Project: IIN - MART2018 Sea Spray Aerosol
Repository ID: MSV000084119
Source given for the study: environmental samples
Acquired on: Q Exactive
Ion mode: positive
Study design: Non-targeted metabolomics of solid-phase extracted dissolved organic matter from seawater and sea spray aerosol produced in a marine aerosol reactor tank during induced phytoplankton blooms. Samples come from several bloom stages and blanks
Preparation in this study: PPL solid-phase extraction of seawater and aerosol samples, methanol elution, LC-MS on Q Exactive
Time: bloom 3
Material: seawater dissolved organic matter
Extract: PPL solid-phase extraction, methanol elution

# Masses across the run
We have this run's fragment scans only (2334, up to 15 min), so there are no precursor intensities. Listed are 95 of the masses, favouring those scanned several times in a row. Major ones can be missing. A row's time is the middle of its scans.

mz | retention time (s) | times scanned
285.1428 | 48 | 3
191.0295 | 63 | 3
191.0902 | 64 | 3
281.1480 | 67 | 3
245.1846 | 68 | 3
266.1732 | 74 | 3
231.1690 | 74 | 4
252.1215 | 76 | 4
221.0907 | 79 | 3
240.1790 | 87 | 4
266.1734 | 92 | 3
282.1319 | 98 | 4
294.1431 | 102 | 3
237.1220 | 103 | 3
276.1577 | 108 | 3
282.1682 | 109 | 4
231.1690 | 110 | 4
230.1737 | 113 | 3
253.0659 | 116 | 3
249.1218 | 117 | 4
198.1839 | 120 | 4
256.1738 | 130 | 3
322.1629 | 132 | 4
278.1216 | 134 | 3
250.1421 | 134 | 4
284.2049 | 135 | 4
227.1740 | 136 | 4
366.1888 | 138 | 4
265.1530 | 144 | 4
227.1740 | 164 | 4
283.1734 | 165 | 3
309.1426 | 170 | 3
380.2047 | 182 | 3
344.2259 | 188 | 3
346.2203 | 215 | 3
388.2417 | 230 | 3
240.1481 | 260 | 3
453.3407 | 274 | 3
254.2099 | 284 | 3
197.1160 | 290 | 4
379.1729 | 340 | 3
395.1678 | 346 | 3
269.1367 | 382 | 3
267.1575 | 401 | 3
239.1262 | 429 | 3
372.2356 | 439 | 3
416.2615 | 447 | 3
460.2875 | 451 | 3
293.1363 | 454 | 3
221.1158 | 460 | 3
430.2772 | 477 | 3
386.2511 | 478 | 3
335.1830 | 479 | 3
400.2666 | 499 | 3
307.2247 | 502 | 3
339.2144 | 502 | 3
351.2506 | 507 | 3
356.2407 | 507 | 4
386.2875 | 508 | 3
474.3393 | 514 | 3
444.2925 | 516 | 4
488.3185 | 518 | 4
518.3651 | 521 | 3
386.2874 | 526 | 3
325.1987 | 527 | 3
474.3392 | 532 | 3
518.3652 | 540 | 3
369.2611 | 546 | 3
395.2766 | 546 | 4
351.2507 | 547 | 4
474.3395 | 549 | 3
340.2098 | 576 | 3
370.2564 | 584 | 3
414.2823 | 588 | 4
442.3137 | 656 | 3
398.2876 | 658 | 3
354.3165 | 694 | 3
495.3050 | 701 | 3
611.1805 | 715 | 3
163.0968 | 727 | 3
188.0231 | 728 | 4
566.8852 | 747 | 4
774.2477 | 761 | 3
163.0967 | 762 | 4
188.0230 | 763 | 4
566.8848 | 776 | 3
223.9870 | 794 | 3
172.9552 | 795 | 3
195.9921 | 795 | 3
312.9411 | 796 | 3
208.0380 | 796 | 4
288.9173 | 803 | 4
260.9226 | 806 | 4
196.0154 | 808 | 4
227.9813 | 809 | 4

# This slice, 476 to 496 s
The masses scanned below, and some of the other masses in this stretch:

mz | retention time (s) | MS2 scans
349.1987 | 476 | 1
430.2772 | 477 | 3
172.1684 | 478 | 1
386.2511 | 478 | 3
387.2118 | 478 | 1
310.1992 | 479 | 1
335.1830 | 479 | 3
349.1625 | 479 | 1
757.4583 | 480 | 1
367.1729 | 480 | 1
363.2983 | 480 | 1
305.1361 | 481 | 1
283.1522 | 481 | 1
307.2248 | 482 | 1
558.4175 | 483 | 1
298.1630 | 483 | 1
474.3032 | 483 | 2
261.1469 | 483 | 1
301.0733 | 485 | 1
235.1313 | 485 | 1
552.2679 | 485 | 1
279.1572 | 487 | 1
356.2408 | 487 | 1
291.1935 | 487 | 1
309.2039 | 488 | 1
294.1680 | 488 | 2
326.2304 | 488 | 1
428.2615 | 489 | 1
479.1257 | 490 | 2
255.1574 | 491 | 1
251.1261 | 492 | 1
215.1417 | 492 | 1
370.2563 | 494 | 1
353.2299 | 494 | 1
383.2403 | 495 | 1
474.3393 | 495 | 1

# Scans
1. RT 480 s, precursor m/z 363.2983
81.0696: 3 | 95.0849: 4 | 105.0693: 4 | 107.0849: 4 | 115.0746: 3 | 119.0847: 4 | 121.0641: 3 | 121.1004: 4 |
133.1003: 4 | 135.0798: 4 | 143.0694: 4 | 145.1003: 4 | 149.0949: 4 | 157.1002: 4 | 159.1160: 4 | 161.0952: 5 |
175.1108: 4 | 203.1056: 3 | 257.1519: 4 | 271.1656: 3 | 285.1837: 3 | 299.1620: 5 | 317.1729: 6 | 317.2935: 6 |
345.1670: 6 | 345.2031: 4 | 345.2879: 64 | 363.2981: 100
C22H39N2O2+ fits the precursor's mass; [M+H]+ of C22H38N2O2. Structure not assigned.
Annotated peaks: 81.0696 C6H9+ | 95.0849 C7H11+ | 105.0693 C8H9+ | 107.0849 C8H11+ | 115.0746 C6H11O2+ | 119.0847 C9H11+ | 121.0641 C8H9O+ | 121.1004 C9H13+ | 133.1003 C10H13+ | 135.0798 C9H11O+ | 145.1003 C11H13+ | 149.0949 C10H13O+ | 157.1002 C12H13+ | 159.1160 C12H15+ | 161.0952 C11H13O+ | 175.1108 C12H15O+ | 317.2935 C21H37N2+ (CH2O2 lost) | 345.2879 C22H37N2O+ (H2O lost) | 363.2981 C22H39N2O2+ (precursor)

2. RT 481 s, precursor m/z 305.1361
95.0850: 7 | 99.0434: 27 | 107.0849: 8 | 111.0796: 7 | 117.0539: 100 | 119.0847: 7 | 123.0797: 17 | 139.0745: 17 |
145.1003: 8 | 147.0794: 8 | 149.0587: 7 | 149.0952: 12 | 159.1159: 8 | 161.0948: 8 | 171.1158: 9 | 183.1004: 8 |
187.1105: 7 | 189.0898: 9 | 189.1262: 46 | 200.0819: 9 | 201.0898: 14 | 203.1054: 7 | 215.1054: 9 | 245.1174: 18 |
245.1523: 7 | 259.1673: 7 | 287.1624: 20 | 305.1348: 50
Formula candidates: C17H21O5+, score 0.71. Assuming C17H21O5+: assigned ions: 215.1054 C14H15O2+, 203.1054 C13H15O2+, 201.0898 C13H13O2+, 189.1262 C13H17O+, 189.0898 C12H13O2+, 187.1105 C13H15O+, 183.1004 C10H15O3+, 171.1158 C13H15+, 161.0948 C11H13O+, 159.1159 C12H15+, 149.0952 C10H13O+, 149.0587 C9H9O2+, 147.0794 C10H11O+, 145.1003 C11H13+, 139.0745 C8H11O2+, 123.0797 C8H11O+, 119.0847 C9H11+, 117.0539 C5H9O3+, 111.0796 C7H11O+, 107.0849 C8H11+, 99.0434 C5H7O2+, 95.0850 C7H11+.

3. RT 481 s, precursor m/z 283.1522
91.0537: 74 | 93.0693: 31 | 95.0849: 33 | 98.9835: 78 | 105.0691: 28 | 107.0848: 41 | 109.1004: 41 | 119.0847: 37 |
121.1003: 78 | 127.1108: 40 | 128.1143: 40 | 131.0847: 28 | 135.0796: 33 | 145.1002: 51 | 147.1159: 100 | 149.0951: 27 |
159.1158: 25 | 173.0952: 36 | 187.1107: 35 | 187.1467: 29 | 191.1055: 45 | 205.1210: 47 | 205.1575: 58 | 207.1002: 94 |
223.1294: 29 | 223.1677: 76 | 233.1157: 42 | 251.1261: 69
Ion C15H23O5+, likely [M+H]+ of C15H22O5; structure open.
Annotated peaks: 91.0537 C7H7+ | 93.0693 C7H9+ | 95.0849 C7H11+ | 105.0691 C8H9+ | 107.0848 C8H11+ | 109.1004 C8H13+ | 119.0847 C9H11+ | 121.1003 C9H13+ | 127.1108 C8H15O+ | 131.0847 C10H11+ | 135.0796 C9H11O+ | 145.1002 C11H13+ | 147.1159 C11H15+ | 149.0951 C10H13O+ | 159.1158 C12H15+ | 173.0952 C12H13O+ | 187.1107 C13H15O+ | 187.1467 C14H19+ (CH4O5 lost) | 191.1055 C12H15O2+ (C3H8O3 lost) | 205.1210 C13H17O2+ (C2H6O3 lost) | 205.1575 C14H21O+ (CH2O4 lost) | 207.1002 C12H15O3+ (C3H8O2 lost) | 233.1157 C14H17O3+ | 251.1261 C14H19O4+ (CH4O lost)

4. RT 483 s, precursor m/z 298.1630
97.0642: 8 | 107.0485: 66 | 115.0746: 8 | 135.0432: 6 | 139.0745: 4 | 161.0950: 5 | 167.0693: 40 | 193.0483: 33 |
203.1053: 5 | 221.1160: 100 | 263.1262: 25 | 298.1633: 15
Ion C15H24NO5+, likely [M+NH4]+ of C15H20O5; structure open.
Annotated peaks: 97.0642 C6H9O+ | 107.0485 C7H7O+ | 115.0746 C6H11O2+ | 135.0432 C8H7O2+ | 139.0745 C8H11O2+ | 161.0950 C11H13O+ | 167.0693 C9H11O3+ | 203.1053 C13H15O2+ | 221.1160 C13H17O3+ (C2H7NO2 lost) | 263.1262 C15H19O4+ (H2O + NH3 lost) | 298.1633 C15H24NO5+ (precursor)

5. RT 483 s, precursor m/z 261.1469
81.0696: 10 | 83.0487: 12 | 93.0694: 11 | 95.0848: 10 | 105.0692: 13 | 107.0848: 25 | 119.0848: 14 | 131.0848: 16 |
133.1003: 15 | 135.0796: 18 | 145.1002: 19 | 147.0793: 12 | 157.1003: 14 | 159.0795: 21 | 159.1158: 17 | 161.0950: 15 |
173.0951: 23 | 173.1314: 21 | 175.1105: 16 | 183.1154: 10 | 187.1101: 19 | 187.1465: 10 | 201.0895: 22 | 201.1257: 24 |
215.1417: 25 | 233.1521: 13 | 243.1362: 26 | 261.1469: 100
The ion is C16H21O3+.
Annotated peaks: 81.0696 C6H9+ | 83.0487 C5H7O+ | 93.0694 C7H9+ | 95.0848 C7H11+ | 105.0692 C8H9+ | 107.0848 C8H11+ | 119.0848 C9H11+ | 131.0848 C10H11+ | 133.1003 C10H13+ | 135.0796 C9H11O+ | 145.1002 C11H13+ | 147.0793 C10H11O+ | 157.1003 C12H13+ | 159.0795 C11H11O+ | 159.1158 C12H15+ | 161.0950 C11H13O+ | 173.0951 C12H13O+ (C4H8O2 lost) | 173.1314 C13H17+ (C3H4O3 lost) | 175.1105 C12H15O+ (C4H6O2 lost) | 183.1154 C14H15+ (C2H6O3 lost) | 187.1101 C13H15O+ (C3H6O2 lost) | 187.1465 C14H19+ (C2H2O3 lost) | 201.0895 C13H13O2+ (C3H8O lost) | 201.1257 C14H17O+ (C2H4O2 lost) | 215.1417 C15H19O+ (CH2O2 lost) | 233.1521 C15H21O2+ (CO lost) | 243.1362 C16H19O2+ (H2O lost) | 261.1469 C16H21O3+ (precursor)

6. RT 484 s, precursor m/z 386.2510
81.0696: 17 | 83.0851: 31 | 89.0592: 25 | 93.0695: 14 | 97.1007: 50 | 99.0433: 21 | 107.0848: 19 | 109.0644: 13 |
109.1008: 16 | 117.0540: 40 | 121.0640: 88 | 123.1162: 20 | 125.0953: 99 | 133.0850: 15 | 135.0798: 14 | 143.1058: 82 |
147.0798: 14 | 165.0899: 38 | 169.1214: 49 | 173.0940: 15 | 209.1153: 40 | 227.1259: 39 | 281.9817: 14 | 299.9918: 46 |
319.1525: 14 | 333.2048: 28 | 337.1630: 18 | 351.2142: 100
Ion C20H36NO6+, likely [M+NH4]+ of C20H32O6; structure open.
Annotated peaks: 81.0696 C6H9+ | 83.0851 C6H11+ | 89.0592 C4H9O2+ | 93.0695 C7H9+ | 97.1007 C7H13+ | 99.0433 C5H7O2+ | 107.0848 C8H11+ | 109.0644 C7H9O+ | 109.1008 C8H13+ | 117.0540 C5H9O3+ | 121.0640 C8H9O+ | 123.1162 C9H15+ | 125.0953 C8H13O+ | 133.0850 C6H13O3+ | 135.0798 C9H11O+ | 143.1058 C8H15O2+ | 147.0798 C10H11O+ | 165.0899 C10H13O2+ | 169.1214 C10H17O2+ | 209.1153 C12H17O3+ | 227.1259 C12H19O4+ | 333.2048 C20H29O4+ (2 H2O + NH3 lost) | 351.2142 C20H31O5+ (H2O + NH3 lost)

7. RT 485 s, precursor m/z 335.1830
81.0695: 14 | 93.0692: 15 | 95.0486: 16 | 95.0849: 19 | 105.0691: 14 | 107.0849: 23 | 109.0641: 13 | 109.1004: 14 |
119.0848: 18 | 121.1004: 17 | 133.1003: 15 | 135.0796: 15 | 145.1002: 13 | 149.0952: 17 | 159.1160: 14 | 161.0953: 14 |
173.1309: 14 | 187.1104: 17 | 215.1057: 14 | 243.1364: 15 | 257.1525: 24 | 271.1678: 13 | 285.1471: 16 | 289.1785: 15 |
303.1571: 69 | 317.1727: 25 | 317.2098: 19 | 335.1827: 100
The ion is C19H27O5+.
Annotated peaks: 81.0695 C6H9+ | 93.0692 C7H9+ | 95.0486 C6H7O+ | 95.0849 C7H11+ | 105.0691 C8H9+ | 107.0849 C8H11+ | 109.0641 C7H9O+ | 109.1004 C8H13+ | 119.0848 C9H11+ | 121.1004 C9H13+ | 133.1003 C10H13+ | 135.0796 C9H11O+ | 145.1002 C11H13+ | 149.0952 C10H13O+ | 159.1160 C12H15+ | 161.0953 C11H13O+ | 173.1309 C13H17+ | 187.1104 C13H15O+ | 215.1057 C14H15O2+ | 243.1364 C16H19O2+ (C3H8O3 lost) | 257.1525 C17H21O2+ (C2H6O3 lost) | 271.1678 C18H23O2+ (CH2O2 + H2O lost) | 285.1471 C18H21O3+ | 289.1785 C18H25O3+ (CH2O2 lost) | 303.1571 C18H23O4+ (CH4O lost) | 317.1727 C19H25O4+ (H2O lost) | 335.1827 C19H27O5+ (precursor)

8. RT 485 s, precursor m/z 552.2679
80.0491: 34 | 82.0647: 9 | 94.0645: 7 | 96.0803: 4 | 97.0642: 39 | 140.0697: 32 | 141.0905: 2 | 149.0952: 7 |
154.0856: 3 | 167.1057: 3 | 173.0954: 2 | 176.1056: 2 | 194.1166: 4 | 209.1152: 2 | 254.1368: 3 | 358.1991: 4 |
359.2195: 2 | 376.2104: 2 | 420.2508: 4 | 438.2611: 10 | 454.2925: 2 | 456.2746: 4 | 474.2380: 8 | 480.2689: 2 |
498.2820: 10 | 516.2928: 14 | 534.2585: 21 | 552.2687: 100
Neutral losses: H2O to 534.2585, HCl to 516.2928. Low-mass fragments fit 167.1057 C10H15O2+, 154.0856 C8H12NO2+, 149.0952 C10H13O+, 141.0905 C8H13O2+, 140.0697 C7H10NO2+, 97.0642 C6H9O+, 96.0803 C6H10N+, 94.0645 C6H8N+, 82.0647 C5H8N+, 80.0491 C5H6N+. Formula candidates: C29H43ClNO7+, score 0.09.

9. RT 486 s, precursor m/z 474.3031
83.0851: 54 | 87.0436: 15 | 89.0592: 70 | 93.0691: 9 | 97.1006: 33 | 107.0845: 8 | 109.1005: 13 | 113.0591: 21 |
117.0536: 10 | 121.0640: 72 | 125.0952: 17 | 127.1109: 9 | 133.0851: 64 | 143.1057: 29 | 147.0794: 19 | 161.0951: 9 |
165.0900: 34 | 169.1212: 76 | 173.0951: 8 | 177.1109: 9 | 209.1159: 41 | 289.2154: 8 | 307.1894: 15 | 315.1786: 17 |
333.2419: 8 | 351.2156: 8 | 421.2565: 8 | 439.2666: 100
Ion C24H44NO8+, likely [M+NH4]+ of C24H40O8; structure open.
Annotated peaks: 83.0851 C6H11+ | 87.0436 C4H7O2+ | 89.0592 C4H9O2+ | 93.0691 C7H9+ | 97.1006 C7H13+ | 107.0845 C8H11+ | 109.1005 C8H13+ | 113.0591 C6H9O2+ | 117.0536 C5H9O3+ | 121.0640 C8H9O+ | 125.0952 C8H13O+ | 127.1109 C8H15O+ | 133.0851 C6H13O3+ | 143.1057 C8H15O2+ | 147.0794 C10H11O+ | 161.0951 C11H13O+ | 165.0900 C10H13O2+ | 169.1212 C10H17O2+ | 173.0951 C12H13O+ | 177.1109 C8H17O4+ | 209.1159 C12H17O3+ | 315.1786 C16H27O6+ | 421.2565 C24H37O6+ (2 H2O + NH3 lost) | 439.2666 C24H39O7+ (H2O + NH3 lost)

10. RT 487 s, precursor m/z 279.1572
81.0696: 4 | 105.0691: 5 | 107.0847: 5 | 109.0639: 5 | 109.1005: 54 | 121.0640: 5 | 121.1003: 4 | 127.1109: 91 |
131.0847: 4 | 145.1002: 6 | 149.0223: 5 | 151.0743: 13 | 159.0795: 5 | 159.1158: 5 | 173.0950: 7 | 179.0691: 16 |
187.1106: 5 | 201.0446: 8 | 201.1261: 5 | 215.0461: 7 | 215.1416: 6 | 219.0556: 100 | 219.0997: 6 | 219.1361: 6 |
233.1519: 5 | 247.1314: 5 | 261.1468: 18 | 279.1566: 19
Ion C16H23O4+, likely [M+H]+ of C16H22O4; structure open.
Annotated peaks: 81.0696 C6H9+ | 105.0691 C8H9+ | 107.0847 C8H11+ | 109.0639 C7H9O+ | 109.1005 C8H13+ | 121.0640 C8H9O+ | 121.1003 C9H13+ | 127.1109 C8H15O+ | 131.0847 C10H11+ | 145.1002 C11H13+ | 149.0223 C8H5O3+ | 151.0743 C9H11O2+ | 159.0795 C11H11O+ | 159.1158 C12H15+ | 173.0950 C12H13O+ | 179.0691 C10H11O3+ | 187.1106 C13H15O+ (C3H8O3 lost) | 201.1261 C14H17O+ (C2H6O3 lost) | 215.1416 C15H19O+ (CH2O2 + H2O lost) | 219.0997 C13H15O3+ (C3H8O lost) | 219.1361 C14H19O2+ (C2H4O2 lost) | 233.1519 C15H21O2+ (CH2O2 lost) | 247.1314 C15H19O3+ (CH4O lost) | 261.1468 C16H21O3+ (H2O lost) | 279.1566 C16H23O4+ (precursor)

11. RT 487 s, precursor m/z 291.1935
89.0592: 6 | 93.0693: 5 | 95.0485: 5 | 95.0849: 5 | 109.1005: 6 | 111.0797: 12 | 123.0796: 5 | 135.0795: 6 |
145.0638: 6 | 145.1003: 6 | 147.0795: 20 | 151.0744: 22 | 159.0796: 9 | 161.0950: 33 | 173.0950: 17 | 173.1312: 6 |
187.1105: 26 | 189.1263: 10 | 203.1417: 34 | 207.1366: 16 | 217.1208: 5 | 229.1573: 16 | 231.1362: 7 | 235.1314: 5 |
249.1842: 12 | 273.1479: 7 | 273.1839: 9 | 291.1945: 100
The ion is C18H27O3+.
Annotated peaks: 93.0693 C7H9+ | 95.0485 C6H7O+ | 95.0849 C7H11+ | 109.1005 C8H13+ | 111.0797 C7H11O+ | 123.0796 C8H11O+ | 135.0795 C9H11O+ | 145.0638 C10H9O+ | 145.1003 C11H13+ | 147.0795 C10H11O+ | 151.0744 C9H11O2+ | 159.0796 C11H11O+ | 161.0950 C11H13O+ | 173.0950 C12H13O+ | 173.1312 C13H17+ | 187.1105 C13H15O+ | 189.1263 C13H17O+ | 203.1417 C14H19O+ (C4H8O2 lost) | 207.1366 C13H19O2+ (C5H8O lost) | 217.1208 C14H17O2+ (C4H10O lost) | 229.1573 C16H21O+ (C2H6O2 lost) | 231.1362 C15H19O2+ (C3H8O lost) | 235.1314 C14H19O3+ (C4H8 lost) | 249.1842 C16H25O2+ (C2H2O lost) | 273.1839 C18H25O2+ (H2O lost) | 291.1945 C18H27O3+ (precursor)

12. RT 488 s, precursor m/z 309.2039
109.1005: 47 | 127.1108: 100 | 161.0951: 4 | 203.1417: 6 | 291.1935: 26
The ion is C18H29O4+.
Annotated peaks: 109.1005 C8H13+ | 127.1108 C8H15O+ | 161.0951 C11H13O+ | 203.1417 C14H19O+ | 291.1935 C18H27O3+ (H2O lost)

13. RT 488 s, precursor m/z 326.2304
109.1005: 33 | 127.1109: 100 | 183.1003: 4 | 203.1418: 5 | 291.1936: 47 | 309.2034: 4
The ion is C18H32NO4+.
Annotated peaks: 109.1005 C8H13+ | 127.1109 C8H15O+ | 183.1003 C10H15O3+ | 291.1936 C18H27O3+ (H2O + NH3 lost) | 309.2034 C18H29O4+ (NH3 lost)

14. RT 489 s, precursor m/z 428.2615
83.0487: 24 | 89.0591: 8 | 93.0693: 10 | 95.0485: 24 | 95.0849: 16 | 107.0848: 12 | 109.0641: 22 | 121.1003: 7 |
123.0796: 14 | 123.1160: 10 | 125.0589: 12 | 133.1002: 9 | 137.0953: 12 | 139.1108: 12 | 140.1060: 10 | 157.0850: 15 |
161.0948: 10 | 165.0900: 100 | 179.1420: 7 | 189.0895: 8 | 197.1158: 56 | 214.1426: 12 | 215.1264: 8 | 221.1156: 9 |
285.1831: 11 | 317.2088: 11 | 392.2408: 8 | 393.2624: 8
The ion is C22H38NO7+.
Annotated peaks: 83.0487 C5H7O+ | 89.0591 C4H9O2+ | 93.0693 C7H9+ | 95.0485 C6H7O+ | 95.0849 C7H11+ | 107.0848 C8H11+ | 109.0641 C7H9O+ | 121.1003 C9H13+ | 123.0796 C8H11O+ | 123.1160 C9H15+ | 125.0589 C7H9O2+ | 133.1002 C10H13+ | 137.0953 C9H13O+ | 139.1108 C9H15O+ | 140.1060 C8H14NO+ | 157.0850 C8H13O3+ | 161.0948 C11H13O+ | 165.0900 C10H13O2+ | 179.1420 C12H19O+ | 189.0895 C12H13O2+ | 197.1158 C11H17O3+ | 214.1426 C11H20NO3+ | 215.1264 C11H19O4+ | 221.1156 C13H17O3+ | 285.1831 C19H25O2+ | 317.2088 C20H29O3+ | 392.2408 C22H34NO5+ (2 H2O lost)

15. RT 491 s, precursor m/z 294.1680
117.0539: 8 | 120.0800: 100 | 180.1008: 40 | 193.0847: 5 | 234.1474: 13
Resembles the [M+H]+ spectrum of 3-hydroxypentanoyl phenylalanine (CCC(O)CC(=O)NC(Cc1ccccc1)C(=O)O, m/z 266.1387); the precursor differs by +C2H4. So [M+H]+ of C16H23NO4. Treat the relationship as a lead only.
Annotated peaks: 120.0800 C8H10N+ | 180.1008 C10H14NO2+ | 234.1474 C14H20NO2+ (C2H4O2 lost)

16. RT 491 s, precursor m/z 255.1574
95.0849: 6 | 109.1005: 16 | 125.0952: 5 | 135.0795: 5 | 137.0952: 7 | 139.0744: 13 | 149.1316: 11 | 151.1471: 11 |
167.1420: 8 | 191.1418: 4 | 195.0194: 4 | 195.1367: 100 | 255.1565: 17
The ion is C14H23O4+.
Annotated peaks: 95.0849 C7H11+ | 109.1005 C8H13+ | 125.0952 C8H13O+ | 135.0795 C9H11O+ | 137.0952 C9H13O+ | 139.0744 C8H11O2+ | 149.1316 C11H17+ | 151.1471 C11H19+ | 167.1420 C11H19O+ (C3H4O3 lost) | 191.1418 C13H19O+ (CH2O2 + H2O lost) | 195.1367 C12H19O2+ (C2H4O2 lost) | 255.1565 C14H23O4+ (precursor)

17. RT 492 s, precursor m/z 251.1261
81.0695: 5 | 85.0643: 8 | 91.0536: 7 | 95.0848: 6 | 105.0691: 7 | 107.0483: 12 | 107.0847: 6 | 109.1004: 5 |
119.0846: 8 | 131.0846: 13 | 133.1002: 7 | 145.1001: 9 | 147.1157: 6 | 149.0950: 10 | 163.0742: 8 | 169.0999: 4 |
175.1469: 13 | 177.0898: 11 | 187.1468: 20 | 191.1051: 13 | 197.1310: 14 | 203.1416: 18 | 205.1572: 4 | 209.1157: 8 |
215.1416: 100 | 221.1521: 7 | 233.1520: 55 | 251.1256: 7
Tentative composition C14H19O4+. Much of the strong signal is not assigned to this ion.

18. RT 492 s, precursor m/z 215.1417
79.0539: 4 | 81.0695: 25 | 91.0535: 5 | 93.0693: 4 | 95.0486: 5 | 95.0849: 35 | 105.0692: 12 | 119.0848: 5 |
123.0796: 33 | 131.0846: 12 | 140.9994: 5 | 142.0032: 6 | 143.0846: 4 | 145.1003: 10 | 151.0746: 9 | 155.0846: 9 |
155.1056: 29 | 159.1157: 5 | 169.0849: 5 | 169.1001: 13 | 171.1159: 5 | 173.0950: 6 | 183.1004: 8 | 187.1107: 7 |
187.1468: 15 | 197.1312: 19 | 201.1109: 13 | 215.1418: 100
Likely C=C1C(=O)OC2CC3(C)CCCC(=C)C3CC12 (C15H20O2, [M+H-H2O]+).
Annotated peaks: 79.0539 C6H7+ | 81.0695 C6H9+ | 91.0535 C7H7+ | 93.0693 C7H9+ | 95.0486 C6H7O+ | 95.0849 C7H11+ | 105.0692 C8H9+ | 119.0848 C9H11+ (C6H8O lost) | 123.0796 C8H11O+ (C7H8 lost) | 131.0846 C10H11+ (C5H8O lost) | 143.0846 C11H11+ (C4H8O lost) | 145.1003 C11H13+ (C4H6O lost) | 155.0846 C12H11+ (C3H8O lost) | 159.1157 C12H15+ (C3H4O lost) | 169.1001 C13H13+ (C2H6O lost) | 171.1159 C13H15+ (C2H4O lost) | 173.0950 C12H13O+ (C3H6 lost) | 187.1107 C13H15O+ (C2H4 lost) | 187.1468 C14H19+ (CO lost) | 197.1312 C15H17+ (H2O lost) | 215.1418 C15H19O+ (precursor)
Candidates for C15H20O2 [M+H-H2O]+, with the chance of each: 0.75 C=C1C(=O)OC2CC3(C)CCCC(=C)C3CC12 | 0.03 C=C(C(=O)O)C1CCC(=C)C2CCC(=C)C2C1 | 0.22 none of these

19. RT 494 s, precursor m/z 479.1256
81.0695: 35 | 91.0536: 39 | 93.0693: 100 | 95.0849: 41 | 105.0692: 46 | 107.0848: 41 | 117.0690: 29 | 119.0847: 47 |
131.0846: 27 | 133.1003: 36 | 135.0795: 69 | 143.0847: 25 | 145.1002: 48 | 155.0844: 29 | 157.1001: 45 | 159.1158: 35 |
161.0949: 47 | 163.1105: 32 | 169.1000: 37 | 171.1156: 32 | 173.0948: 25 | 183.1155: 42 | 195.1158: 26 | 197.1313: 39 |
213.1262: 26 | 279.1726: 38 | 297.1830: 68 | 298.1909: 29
Low-mass fragments fit 171.1156 C13H15+, 169.1000 C13H13+, 163.1105 C11H15O+, 159.1158 C12H15+, 157.1001 C12H13+, 155.0844 C12H11+, 145.1002 C11H13+, 143.0847 C11H11+, 135.0795 C9H11O+, 133.1003 C10H13+, 131.0846 C10H11+, 119.0847 C9H11+, 117.0690 C9H9+, 107.0848 C8H11+, 105.0692 C8H9+, 95.0849 C7H11+, 93.0693 C7H9+, 91.0536 C7H7+, 81.0695 C6H9+.

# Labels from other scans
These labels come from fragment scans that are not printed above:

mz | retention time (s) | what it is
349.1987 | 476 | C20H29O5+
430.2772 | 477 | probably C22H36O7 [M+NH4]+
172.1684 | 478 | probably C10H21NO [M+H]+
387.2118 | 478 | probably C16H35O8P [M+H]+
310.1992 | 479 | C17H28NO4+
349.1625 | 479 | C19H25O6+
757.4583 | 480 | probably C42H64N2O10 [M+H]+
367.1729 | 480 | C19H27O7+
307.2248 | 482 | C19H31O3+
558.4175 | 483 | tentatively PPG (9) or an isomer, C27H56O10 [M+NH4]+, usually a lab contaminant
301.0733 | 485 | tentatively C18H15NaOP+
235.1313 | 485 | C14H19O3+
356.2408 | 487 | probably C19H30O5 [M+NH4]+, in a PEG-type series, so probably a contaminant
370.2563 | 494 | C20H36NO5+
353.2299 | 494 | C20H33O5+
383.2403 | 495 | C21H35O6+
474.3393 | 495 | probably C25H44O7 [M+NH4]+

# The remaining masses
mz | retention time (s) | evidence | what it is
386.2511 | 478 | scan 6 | probably C20H32O6 [M+NH4]+
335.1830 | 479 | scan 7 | C19H27O5+
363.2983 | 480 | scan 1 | probably C22H38N2O2 [M+H]+
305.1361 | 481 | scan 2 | unknown
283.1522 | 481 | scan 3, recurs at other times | probably C15H22O5 [M+H]+ (perhaps background, or a peak's tail)
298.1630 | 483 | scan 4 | probably C15H20O5 [M+NH4]+
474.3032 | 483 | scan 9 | probably C24H40O8 [M+NH4]+
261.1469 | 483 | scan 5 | C16H21O3+
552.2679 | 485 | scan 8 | unknown
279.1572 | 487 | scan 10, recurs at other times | probably C16H22O4 [M+H]+ (perhaps background, or a peak's tail)
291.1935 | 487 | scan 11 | C18H27O3+
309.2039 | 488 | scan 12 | C18H29O4+
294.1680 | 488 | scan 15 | probably C16H23NO4 [M+H]+
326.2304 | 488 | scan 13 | C18H32NO4+
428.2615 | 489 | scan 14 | C22H38NO7+
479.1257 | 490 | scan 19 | unknown
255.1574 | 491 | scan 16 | C14H23O4+
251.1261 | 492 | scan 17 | tentatively C14H19O4+ (the spectrum may be mixed)
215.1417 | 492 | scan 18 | likely C=C1C(=O)OC2CC3(C)CCCC(=C)C3CC12, C15H20O2 [M+H-H2O]+